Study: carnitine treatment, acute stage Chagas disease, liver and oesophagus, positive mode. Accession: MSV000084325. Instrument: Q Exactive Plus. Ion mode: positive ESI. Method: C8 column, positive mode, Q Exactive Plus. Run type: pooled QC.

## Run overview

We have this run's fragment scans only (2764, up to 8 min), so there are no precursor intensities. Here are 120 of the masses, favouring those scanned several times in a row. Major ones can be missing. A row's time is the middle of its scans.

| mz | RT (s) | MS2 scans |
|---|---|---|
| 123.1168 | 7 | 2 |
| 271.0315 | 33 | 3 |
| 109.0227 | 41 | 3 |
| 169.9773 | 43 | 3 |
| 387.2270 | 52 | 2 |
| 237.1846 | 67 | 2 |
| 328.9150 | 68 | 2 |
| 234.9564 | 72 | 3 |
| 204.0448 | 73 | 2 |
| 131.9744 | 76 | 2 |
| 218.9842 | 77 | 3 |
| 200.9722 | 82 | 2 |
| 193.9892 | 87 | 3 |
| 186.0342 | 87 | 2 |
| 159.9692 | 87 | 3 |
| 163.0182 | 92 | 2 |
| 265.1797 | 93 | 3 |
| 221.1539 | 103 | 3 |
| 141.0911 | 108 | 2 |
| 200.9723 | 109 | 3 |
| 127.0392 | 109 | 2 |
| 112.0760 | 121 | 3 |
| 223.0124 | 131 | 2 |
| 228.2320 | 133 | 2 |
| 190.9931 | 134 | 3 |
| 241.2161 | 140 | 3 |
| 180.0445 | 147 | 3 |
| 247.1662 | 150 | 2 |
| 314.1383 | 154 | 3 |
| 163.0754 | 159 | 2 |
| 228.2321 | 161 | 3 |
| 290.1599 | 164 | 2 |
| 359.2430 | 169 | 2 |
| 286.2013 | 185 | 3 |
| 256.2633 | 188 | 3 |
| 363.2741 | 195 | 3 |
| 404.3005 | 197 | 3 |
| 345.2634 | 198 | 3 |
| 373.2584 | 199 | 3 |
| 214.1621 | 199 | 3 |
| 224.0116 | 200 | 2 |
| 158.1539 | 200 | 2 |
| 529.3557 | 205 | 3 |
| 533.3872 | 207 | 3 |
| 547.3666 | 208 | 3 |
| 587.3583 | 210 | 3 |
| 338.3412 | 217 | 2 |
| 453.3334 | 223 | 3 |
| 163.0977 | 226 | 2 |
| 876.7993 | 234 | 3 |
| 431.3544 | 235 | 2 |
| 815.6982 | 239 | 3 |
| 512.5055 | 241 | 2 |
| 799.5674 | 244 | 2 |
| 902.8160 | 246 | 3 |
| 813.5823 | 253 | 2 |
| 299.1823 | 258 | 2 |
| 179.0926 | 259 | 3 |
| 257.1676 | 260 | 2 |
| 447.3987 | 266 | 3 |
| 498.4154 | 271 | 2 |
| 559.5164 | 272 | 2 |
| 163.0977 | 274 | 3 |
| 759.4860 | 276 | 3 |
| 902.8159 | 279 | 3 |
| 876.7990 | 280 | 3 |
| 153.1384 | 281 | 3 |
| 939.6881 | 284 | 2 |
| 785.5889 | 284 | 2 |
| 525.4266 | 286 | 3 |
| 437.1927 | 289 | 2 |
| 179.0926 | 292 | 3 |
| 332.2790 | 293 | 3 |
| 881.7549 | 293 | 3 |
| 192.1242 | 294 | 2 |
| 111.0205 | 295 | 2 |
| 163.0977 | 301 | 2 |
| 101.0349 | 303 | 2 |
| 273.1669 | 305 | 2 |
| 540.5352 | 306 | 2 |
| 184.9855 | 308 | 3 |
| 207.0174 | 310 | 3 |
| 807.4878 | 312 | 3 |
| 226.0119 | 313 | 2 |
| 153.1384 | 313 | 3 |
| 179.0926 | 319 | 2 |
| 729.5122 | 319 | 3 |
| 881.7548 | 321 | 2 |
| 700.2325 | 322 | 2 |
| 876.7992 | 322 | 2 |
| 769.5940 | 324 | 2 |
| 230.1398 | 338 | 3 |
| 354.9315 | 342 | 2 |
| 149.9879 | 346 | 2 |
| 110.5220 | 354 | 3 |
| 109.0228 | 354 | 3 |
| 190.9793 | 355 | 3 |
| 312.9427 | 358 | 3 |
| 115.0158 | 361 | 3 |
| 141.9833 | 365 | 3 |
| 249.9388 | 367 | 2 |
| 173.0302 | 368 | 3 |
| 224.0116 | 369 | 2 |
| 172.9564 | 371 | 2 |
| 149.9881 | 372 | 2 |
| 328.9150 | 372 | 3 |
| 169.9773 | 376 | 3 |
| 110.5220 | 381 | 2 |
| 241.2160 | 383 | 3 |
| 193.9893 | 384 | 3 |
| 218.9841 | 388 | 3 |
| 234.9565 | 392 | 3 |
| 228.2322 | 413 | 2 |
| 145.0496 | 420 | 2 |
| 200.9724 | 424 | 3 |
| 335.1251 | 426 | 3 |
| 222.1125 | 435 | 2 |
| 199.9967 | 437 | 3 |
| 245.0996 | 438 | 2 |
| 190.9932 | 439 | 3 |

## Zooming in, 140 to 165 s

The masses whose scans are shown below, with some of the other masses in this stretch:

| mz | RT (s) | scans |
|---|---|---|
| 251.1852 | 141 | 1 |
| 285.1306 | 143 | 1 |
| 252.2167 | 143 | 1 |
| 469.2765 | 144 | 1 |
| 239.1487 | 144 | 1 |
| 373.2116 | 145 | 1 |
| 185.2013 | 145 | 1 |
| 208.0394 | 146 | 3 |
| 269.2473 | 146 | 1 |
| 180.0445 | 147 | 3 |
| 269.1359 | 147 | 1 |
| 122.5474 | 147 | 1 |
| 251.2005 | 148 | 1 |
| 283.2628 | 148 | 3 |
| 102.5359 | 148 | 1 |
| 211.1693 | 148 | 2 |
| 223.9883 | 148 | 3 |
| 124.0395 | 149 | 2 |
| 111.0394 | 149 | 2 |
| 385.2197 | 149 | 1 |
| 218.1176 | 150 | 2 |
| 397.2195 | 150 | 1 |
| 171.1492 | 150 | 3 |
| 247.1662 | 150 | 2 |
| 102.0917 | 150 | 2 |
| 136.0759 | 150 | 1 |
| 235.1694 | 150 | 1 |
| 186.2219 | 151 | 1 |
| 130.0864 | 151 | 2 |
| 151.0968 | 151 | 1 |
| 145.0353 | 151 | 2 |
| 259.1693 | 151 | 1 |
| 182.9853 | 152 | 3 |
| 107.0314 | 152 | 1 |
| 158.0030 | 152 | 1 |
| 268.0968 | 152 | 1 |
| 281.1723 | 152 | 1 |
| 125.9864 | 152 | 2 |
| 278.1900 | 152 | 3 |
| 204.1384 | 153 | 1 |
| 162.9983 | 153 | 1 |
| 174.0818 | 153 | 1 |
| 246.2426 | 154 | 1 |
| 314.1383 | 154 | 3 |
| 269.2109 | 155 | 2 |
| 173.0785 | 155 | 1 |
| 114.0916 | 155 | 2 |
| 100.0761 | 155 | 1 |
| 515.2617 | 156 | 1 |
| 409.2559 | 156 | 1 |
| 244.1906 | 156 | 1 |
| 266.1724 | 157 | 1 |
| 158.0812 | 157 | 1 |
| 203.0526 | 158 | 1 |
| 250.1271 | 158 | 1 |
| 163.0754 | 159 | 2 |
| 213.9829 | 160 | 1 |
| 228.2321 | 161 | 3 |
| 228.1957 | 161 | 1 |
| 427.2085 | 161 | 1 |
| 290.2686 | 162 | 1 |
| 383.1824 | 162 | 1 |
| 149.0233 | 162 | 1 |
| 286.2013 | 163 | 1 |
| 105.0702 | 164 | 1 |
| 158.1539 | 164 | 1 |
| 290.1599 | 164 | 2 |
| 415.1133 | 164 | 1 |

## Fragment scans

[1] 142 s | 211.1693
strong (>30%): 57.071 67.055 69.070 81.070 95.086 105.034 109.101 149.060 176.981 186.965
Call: Small ions: 109.101 C8H13+, 95.086 C7H11+, 81.070 C6H9+, 69.070 C5H9+, 67.055 C5H7+, 57.071 C4H9+.

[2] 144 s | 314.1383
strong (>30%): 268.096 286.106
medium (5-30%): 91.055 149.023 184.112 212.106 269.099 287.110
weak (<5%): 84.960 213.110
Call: The ion is C18H20NO4+. Likely class: Coumarins and derivatives.
Fragment ions:
- 91.055 C7H7+
- 149.023 C8H5O3+
- 184.112 C13H14N+
- 212.106 C14H14NO+
- 268.096 C16H14NO3+ (C2H6O lost)
- 286.106 C16H16NO4+ (C2H4 lost)

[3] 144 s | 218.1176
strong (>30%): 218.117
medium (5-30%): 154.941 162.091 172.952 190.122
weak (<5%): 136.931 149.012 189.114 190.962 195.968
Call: Ion C13H16NO2+, likely [M+H]+ of C13H15NO2; structure open.

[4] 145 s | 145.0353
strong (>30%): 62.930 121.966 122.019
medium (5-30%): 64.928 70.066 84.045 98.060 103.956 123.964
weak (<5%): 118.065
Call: Unassigned.

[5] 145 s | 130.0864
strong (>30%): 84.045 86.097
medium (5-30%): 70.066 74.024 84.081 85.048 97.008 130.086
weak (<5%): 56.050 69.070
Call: The ion is C6H12NO2+.
Fragment ions:
- 56.050 C3H6N+ (C3H6O2 lost)
- 70.066 C4H8N+ (C2H4O2 lost)
- 74.024 C2H4NO2+ (C4H8 lost)
- 84.045 C4H6NO+ (C2H6O lost)
- 84.081 C5H10N+ (CH2O2 lost)
- 86.097 C5H12N+ (CO2 lost)
- 130.086 C6H12NO2+ (precursor)

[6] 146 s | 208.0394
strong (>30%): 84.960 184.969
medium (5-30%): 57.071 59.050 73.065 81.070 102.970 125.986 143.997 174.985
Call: Likely inorganic or metal-containing ion. This scan alone may not settle the call.

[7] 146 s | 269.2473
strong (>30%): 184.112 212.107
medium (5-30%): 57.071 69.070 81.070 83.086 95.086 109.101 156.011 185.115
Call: The ion is C17H33O2+.

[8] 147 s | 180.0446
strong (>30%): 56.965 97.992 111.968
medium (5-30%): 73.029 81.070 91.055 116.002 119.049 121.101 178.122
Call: Small ions: 73.029 C3H5O2+.

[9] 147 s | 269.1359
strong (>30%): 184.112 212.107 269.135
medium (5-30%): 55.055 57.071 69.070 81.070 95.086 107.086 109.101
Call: Tentative composition C12H22NaO5+. This spectrum alone may not be enough to confirm it.

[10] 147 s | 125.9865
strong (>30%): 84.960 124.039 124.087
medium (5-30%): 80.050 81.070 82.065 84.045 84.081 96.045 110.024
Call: Unassigned.

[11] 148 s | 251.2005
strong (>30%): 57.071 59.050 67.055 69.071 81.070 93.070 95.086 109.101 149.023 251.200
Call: Ion C16H27O2+, likely [M+H]+ of C16H26O2; structure open.
Structure candidates for C16H26O2 [M+H]+, most likely first:
- Sclareolide, CC1(C)CCCC2(C)C1CCC1(C)OC(=O)CC12, p=17%
- C=C1CCC2C(C)(C)CCCC2(C)C1COC=O, p=5%
- COC(=O)C1C(C)=CCC2C(C)(C)CCCC12C, p=4%
- CC1CCC2C(C)(C)C3CC12CCC3(C)OC=O, p=4%
- other, p=70%
Fragment ions:
- 57.071 C4H9+
- 59.050 C3H7O+
- 67.055 C5H7+
- 69.071 C5H9+
- 81.070 C6H9+
- 93.070 C7H9+
- 95.086 C7H11+
- 109.101 C8H13+
- 251.200 C16H27O2+ (precursor)

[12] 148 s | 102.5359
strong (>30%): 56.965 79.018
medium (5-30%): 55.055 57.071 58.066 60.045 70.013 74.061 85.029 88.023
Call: Unknown.

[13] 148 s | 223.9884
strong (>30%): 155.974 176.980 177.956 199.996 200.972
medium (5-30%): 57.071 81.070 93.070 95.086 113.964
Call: Likely inorganic or metal-containing ion. This scan alone may not settle the call.

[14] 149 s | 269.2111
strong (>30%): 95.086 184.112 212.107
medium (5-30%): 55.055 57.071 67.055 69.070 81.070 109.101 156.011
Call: The ion is C16H29O3+.

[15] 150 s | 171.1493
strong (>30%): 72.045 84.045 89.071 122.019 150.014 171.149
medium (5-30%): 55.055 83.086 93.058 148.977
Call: Tentative composition C9H19N2O+.

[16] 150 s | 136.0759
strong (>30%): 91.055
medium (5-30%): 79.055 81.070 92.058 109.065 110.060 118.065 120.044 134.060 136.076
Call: The ion is C8H10NO+.
Fragment ions:
- 79.055 C6H7+ (C2H3NO lost)
- 81.070 C6H9+ (C2HNO lost)
- 91.055 C7H7+ (CH3NO lost)
- 109.065 C7H9O+ (HCN lost)
- 110.060 C6H8NO+ (C2H2 lost)
- 118.065 C8H8N+ (H2O lost)
- 120.044 C7H6NO+ (CH4 lost)
- 136.076 C8H10NO+ (precursor)

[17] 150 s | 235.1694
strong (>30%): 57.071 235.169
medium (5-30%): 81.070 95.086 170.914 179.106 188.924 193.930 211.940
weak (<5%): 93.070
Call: Ion C15H23O2+, likely [M+H]+ of C15H22O2; structure open.
Structure candidates for C15H22O2 [M+H]+, most likely first:
- 3,5-Ditert-butyl-4-hydroxybenzaldehyde, CC(C)(C)c1cc(C=O)cc(C(C)(C)C)c1O, p=17%
- 3,5-Di-tert-butylsalicylaldehyde, CC(C)(C)c1cc(C=O)c(O)c(C(C)(C)C)c1, p=13%
- 3,5-Di-tert-butylbenzoic acid, CC(C)(C)c1cc(C(=O)O)cc(C(C)(C)C)c1, p=6%
- other, p=64%
Fragment ions:
- 57.071 C4H9+
- 81.070 C6H9+
- 93.070 C7H9+
- 95.086 C7H11+
- 179.106 C11H15O2+ (C4H8 lost)
- 235.169 C15H23O2+ (precursor)

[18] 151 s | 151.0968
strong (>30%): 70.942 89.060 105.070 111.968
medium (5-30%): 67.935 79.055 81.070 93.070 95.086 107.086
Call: Tentative composition C6H15O4+. This scan alone may not settle the call. Some main peaks are unassigned, so the spectrum may be mixed.

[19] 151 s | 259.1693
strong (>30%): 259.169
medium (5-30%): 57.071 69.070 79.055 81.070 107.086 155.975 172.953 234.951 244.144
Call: Tentative composition C17H23O2+.
Fragment ions:
- 57.071 C4H9+
- 69.070 C5H9+
- 79.055 C6H7+
- 81.070 C6H9+
- 107.086 C8H11+
- 259.169 C17H23O2+ (precursor)

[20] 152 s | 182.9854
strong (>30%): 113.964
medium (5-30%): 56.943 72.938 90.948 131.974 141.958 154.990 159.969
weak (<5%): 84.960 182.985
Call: Likely inorganic or metal-containing ion.

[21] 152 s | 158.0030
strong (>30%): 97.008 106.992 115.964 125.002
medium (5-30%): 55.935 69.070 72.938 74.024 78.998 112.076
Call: No annotation.

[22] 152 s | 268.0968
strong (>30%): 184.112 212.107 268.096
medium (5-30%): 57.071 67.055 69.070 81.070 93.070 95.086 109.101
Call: Tentative composition C16H14NO3+. Possibly formed in the source.
Fragment ions:
- 67.055 C5H7+
- 81.070 C6H9+
- 93.070 C7H9+
- 184.112 C13H14N+ (C3O3 lost)
- 212.107 C14H14NO+ (C2O2 lost)
- 268.096 C16H14NO3+ (precursor)

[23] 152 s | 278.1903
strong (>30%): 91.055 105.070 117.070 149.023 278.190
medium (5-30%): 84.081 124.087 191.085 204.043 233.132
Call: The ion is C20H24N+. Likely class: Dibenzocycloheptenes.
Fragment ions:
- 84.081 C5H10N+
- 91.055 C7H7+
- 105.070 C8H9+
- 117.070 C9H9+
- 191.085 C15H11+ (C5H13N lost)
- 233.132 C18H17+ (C2H7N lost)
- 278.190 C20H24N+ (precursor)

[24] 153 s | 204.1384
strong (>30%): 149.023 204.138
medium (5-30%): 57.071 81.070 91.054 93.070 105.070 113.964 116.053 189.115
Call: Tentative composition C13H18NO+.
Fragment ions:
- 57.071 C4H9+
- 81.070 C6H9+
- 91.054 C7H7+
- 93.070 C7H9+
- 105.070 C8H9+ (C5H9NO lost)
- 189.115 C12H15NO+•
- 204.138 C13H18NO+ (precursor)

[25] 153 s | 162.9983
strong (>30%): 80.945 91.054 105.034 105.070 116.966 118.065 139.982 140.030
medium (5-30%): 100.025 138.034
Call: Not annotated.

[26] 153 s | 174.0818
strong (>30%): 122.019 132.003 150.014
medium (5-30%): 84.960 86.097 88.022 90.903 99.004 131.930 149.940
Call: Not annotated.

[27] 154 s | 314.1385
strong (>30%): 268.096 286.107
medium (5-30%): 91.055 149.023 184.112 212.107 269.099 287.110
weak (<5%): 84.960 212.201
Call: [M+H]+ of C18H19NO4: Coumarin 314, CCOC(=O)c1cc2cc3c4c(c2oc1=O)CCCN4CCC3, or an isomer much like it. Likely class: Coumarins and derivatives.
Structure candidates for C18H19NO4 [M+H]+, most likely first:
- Coumarin 314, CCOC(=O)c1cc2cc3c4c(c2oc1=O)CCCN4CCC3, p=40%
- other, p=60%
Fragment ions:
- 91.055 C7H7+
- 149.023 C8H5O3+
- 184.112 C13H14N+
- 212.107 C14H14NO+
- 268.096 C16H14NO3+ (C2H6O lost)
- 286.107 C16H16NO4+ (C2H4 lost)

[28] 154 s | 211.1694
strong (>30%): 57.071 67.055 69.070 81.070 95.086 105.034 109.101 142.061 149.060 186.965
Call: Small ions: 109.101 C8H13+, 95.086 C7H11+, 81.070 C6H9+, 69.070 C5H9+, 67.055 C5H7+, 57.071 C4H9+.

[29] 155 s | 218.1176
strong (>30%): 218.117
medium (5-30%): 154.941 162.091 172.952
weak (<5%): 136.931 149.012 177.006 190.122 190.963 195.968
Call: Ion C13H16NO2+, likely [M+H]+ of C13H15NO2; structure open.

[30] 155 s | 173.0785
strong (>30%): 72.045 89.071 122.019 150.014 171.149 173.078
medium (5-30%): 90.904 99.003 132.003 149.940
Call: Unknown.

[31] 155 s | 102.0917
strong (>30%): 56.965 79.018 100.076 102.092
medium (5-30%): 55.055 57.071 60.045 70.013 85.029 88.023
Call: Tentative composition C5H12NO+. Some main peaks are unassigned, so the spectrum may be mixed.

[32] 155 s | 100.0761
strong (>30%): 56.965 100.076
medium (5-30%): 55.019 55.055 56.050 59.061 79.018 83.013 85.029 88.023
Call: The ion is C5H10NO+. This scan alone may not settle the call.

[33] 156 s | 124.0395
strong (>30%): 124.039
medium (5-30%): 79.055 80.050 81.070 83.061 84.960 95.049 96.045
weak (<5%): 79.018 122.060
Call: Tentatively nicotinic acid, O=C(O)c1cccnc1 or a related isomer (C6H5NO2, [M+H]+).

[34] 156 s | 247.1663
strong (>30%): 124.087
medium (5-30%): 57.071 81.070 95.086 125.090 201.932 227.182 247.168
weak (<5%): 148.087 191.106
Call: The ion is C12H19N6+.
Fragment ions:
- 57.071 C4H9+
- 81.070 C6H9+
- 95.086 C7H11+
- 124.087 C6H10N3+
- 148.087 C8H10N3+ (C4H9N3 lost)
- 247.168 C12H19N6+ (precursor)

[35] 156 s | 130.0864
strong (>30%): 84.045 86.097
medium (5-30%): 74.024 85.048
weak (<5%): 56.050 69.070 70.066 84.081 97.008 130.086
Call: The ion is C6H12NO2+.
Fragment ions:
- 70.066 C4H8N+ (C2H4O2 lost)
- 74.024 C2H4NO2+ (C4H8 lost)
- 84.045 C4H6NO+ (C2H6O lost)
- 84.081 C5H10N+ (CH2O2 lost)
- 86.097 C5H12N+ (CO2 lost)
- 130.086 C6H12NO2+ (precursor)

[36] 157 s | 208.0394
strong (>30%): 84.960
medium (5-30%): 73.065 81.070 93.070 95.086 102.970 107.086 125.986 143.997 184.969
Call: Likely inorganic or metal-containing ion.

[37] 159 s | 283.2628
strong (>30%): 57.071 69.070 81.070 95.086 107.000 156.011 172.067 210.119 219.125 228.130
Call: Ion C18H35O2+, likely [M+H]+ of C18H34O2; structure open. Some main peaks are unassigned, so the spectrum may be mixed.

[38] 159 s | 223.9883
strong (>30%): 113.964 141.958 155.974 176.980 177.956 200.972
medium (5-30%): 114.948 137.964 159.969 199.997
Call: Likely inorganic or metal-containing ion.

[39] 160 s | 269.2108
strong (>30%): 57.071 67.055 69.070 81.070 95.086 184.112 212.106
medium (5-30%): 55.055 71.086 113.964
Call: The ion is C16H29O3+.
Fragment ions:
- 55.055 C4H7+
- 57.071 C4H9+
- 67.055 C5H7+
- 69.070 C5H9+
- 71.086 C5H11+
- 81.070 C6H9+
- 95.086 C7H11+

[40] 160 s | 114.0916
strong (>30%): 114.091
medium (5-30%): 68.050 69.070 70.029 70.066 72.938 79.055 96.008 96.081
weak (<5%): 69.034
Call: Ion C6H12NO+, likely [M+H]+ of C6H11NO; structure open.
Structure candidates, most likely first:
- Caprolactam, OC1=NCCCCC1 as [M+H]+, p=18%
- Aminocaproic acid, NCCCCCC(=O)O as [M+H-H2O]+, p=4%
- other, p=78%
Fragment ions:
- 68.050 C4H6N+ (C2H6O lost)
- 69.034 C4H5O+ (C2H7N lost)
- 69.070 C5H9+ (CH3NO lost)
- 70.029 C3H4NO+ (C3H8 lost)
- 70.066 C4H8N+ (C2H4O lost)
- 79.055 C6H7+ (H2O + NH3 lost)
- 96.081 C6H10N+ (H2O lost)
- 114.091 C6H12NO+ (precursor)

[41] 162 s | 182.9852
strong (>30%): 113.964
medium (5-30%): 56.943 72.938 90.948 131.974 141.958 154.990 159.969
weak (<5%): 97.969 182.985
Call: Likely inorganic or metal-containing ion.

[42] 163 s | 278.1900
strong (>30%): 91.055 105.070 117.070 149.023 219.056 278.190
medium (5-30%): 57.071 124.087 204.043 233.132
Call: The ion is C20H24N+. Likely class: Dibenzocycloheptenes.
Fragment ions:
- 57.071 C4H9+
- 91.055 C7H7+
- 105.070 C8H9+
- 117.070 C9H9+
- 233.132 C18H17+ (C2H7N lost)
- 278.190 C20H24N+ (precursor)

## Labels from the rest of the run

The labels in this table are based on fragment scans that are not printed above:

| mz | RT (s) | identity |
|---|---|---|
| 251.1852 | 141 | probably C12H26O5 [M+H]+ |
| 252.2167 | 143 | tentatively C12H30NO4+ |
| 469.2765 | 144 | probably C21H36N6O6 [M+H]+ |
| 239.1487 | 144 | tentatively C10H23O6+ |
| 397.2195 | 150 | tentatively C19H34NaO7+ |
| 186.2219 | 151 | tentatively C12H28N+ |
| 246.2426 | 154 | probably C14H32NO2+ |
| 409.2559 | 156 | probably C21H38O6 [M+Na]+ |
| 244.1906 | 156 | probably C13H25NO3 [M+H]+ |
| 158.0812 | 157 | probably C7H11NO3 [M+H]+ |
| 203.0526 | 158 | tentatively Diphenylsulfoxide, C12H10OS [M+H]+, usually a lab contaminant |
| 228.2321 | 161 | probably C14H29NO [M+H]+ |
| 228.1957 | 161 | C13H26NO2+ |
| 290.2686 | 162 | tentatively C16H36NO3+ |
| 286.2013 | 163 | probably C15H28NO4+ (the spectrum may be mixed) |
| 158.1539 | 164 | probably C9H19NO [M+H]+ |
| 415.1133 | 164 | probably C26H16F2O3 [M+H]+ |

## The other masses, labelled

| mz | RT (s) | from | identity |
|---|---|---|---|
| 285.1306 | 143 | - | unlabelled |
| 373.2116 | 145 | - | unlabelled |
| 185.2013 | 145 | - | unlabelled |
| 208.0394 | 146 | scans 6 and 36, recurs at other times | probably an inorganic or metal-containing ion (perhaps background, or a peak's tail) |
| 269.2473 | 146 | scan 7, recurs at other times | probably C17H33O2+ (perhaps background, or a peak's tail) |
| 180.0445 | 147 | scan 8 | unlabelled |
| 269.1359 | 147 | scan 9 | tentatively C12H22NaO5+ |
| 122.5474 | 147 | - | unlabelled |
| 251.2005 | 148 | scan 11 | probably C16H26O2 [M+H]+ |
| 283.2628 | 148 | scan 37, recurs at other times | probably C18H34O2 [M+H]+ (the spectrum may be mixed) (perhaps background, or a peak's tail) |
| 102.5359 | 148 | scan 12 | unlabelled |
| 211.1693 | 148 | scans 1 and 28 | unlabelled |
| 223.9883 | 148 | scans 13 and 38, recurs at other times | probably an inorganic or metal-containing ion (perhaps background, or a peak's tail) |
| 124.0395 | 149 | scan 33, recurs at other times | tentatively nicotinic acid or an isomer, C6H5NO2 [M+H]+ (perhaps background, or a peak's tail) |
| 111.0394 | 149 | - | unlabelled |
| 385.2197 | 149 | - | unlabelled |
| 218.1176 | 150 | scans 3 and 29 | probably C13H15NO2 [M+H]+ |
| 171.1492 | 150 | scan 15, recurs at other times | tentatively C9H19N2O+ (perhaps background, or a peak's tail) |
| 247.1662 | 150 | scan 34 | C12H19N6+ |
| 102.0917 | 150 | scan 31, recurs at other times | tentatively C5H12NO+ (the spectrum may be mixed) (perhaps background, or a peak's tail) |
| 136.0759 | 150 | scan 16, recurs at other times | C8H10NO+ (perhaps background, or a peak's tail) |
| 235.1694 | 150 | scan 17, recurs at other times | probably C15H22O2 [M+H]+ (perhaps background, or a peak's tail) |
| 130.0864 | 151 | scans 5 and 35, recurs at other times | C6H12NO2+ (perhaps background, or a peak's tail) |
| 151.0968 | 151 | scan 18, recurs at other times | tentatively C6H15O4+ (the spectrum may be mixed) (perhaps background, or a peak's tail) |
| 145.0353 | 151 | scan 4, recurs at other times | unlabelled (perhaps background, or a peak's tail) |
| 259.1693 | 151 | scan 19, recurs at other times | tentatively C17H23O2+ (perhaps background, or a peak's tail) |
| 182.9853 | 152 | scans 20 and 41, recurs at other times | probably an inorganic or metal-containing ion (perhaps background, or a peak's tail) |
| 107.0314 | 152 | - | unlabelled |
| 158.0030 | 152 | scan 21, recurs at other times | unlabelled (perhaps background, or a peak's tail) |
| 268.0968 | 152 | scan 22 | tentatively C16H14NO3+ |
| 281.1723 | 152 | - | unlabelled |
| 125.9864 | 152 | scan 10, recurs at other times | unlabelled (perhaps background, or a peak's tail) |
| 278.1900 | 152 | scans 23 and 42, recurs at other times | C20H24N+ (perhaps background, or a peak's tail) |
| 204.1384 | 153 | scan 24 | tentatively C13H18NO+ |
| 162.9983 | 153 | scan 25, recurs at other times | unlabelled (perhaps background, or a peak's tail) |
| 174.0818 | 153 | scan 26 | unlabelled |
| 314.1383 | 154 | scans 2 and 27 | Coumarin 314 or an isomer, C18H19NO4 [M+H]+, usually a lab contaminant |
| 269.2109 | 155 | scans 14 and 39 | probably C16H29O3+ |
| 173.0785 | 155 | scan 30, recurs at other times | unlabelled (perhaps background, or a peak's tail) |
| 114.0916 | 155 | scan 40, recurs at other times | probably C6H11NO [M+H]+ (perhaps background, or a peak's tail) |
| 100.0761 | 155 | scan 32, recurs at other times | probably C5H10NO+ (perhaps background, or a peak's tail) |
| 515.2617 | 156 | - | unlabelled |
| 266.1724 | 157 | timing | probably [M+Na]+ of the molecule that gives 244.1906 (C13H25NO3) |
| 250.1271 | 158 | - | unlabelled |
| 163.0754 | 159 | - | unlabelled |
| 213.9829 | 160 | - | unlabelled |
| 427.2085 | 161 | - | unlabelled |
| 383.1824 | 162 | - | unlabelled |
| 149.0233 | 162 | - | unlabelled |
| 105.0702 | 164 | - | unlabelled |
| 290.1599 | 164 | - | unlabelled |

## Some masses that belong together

- At 156 s, 2 masses probably come from one molecule, C13H25NO3: 244.1906 [M+H]+ and 266.1724 [M+Na]+.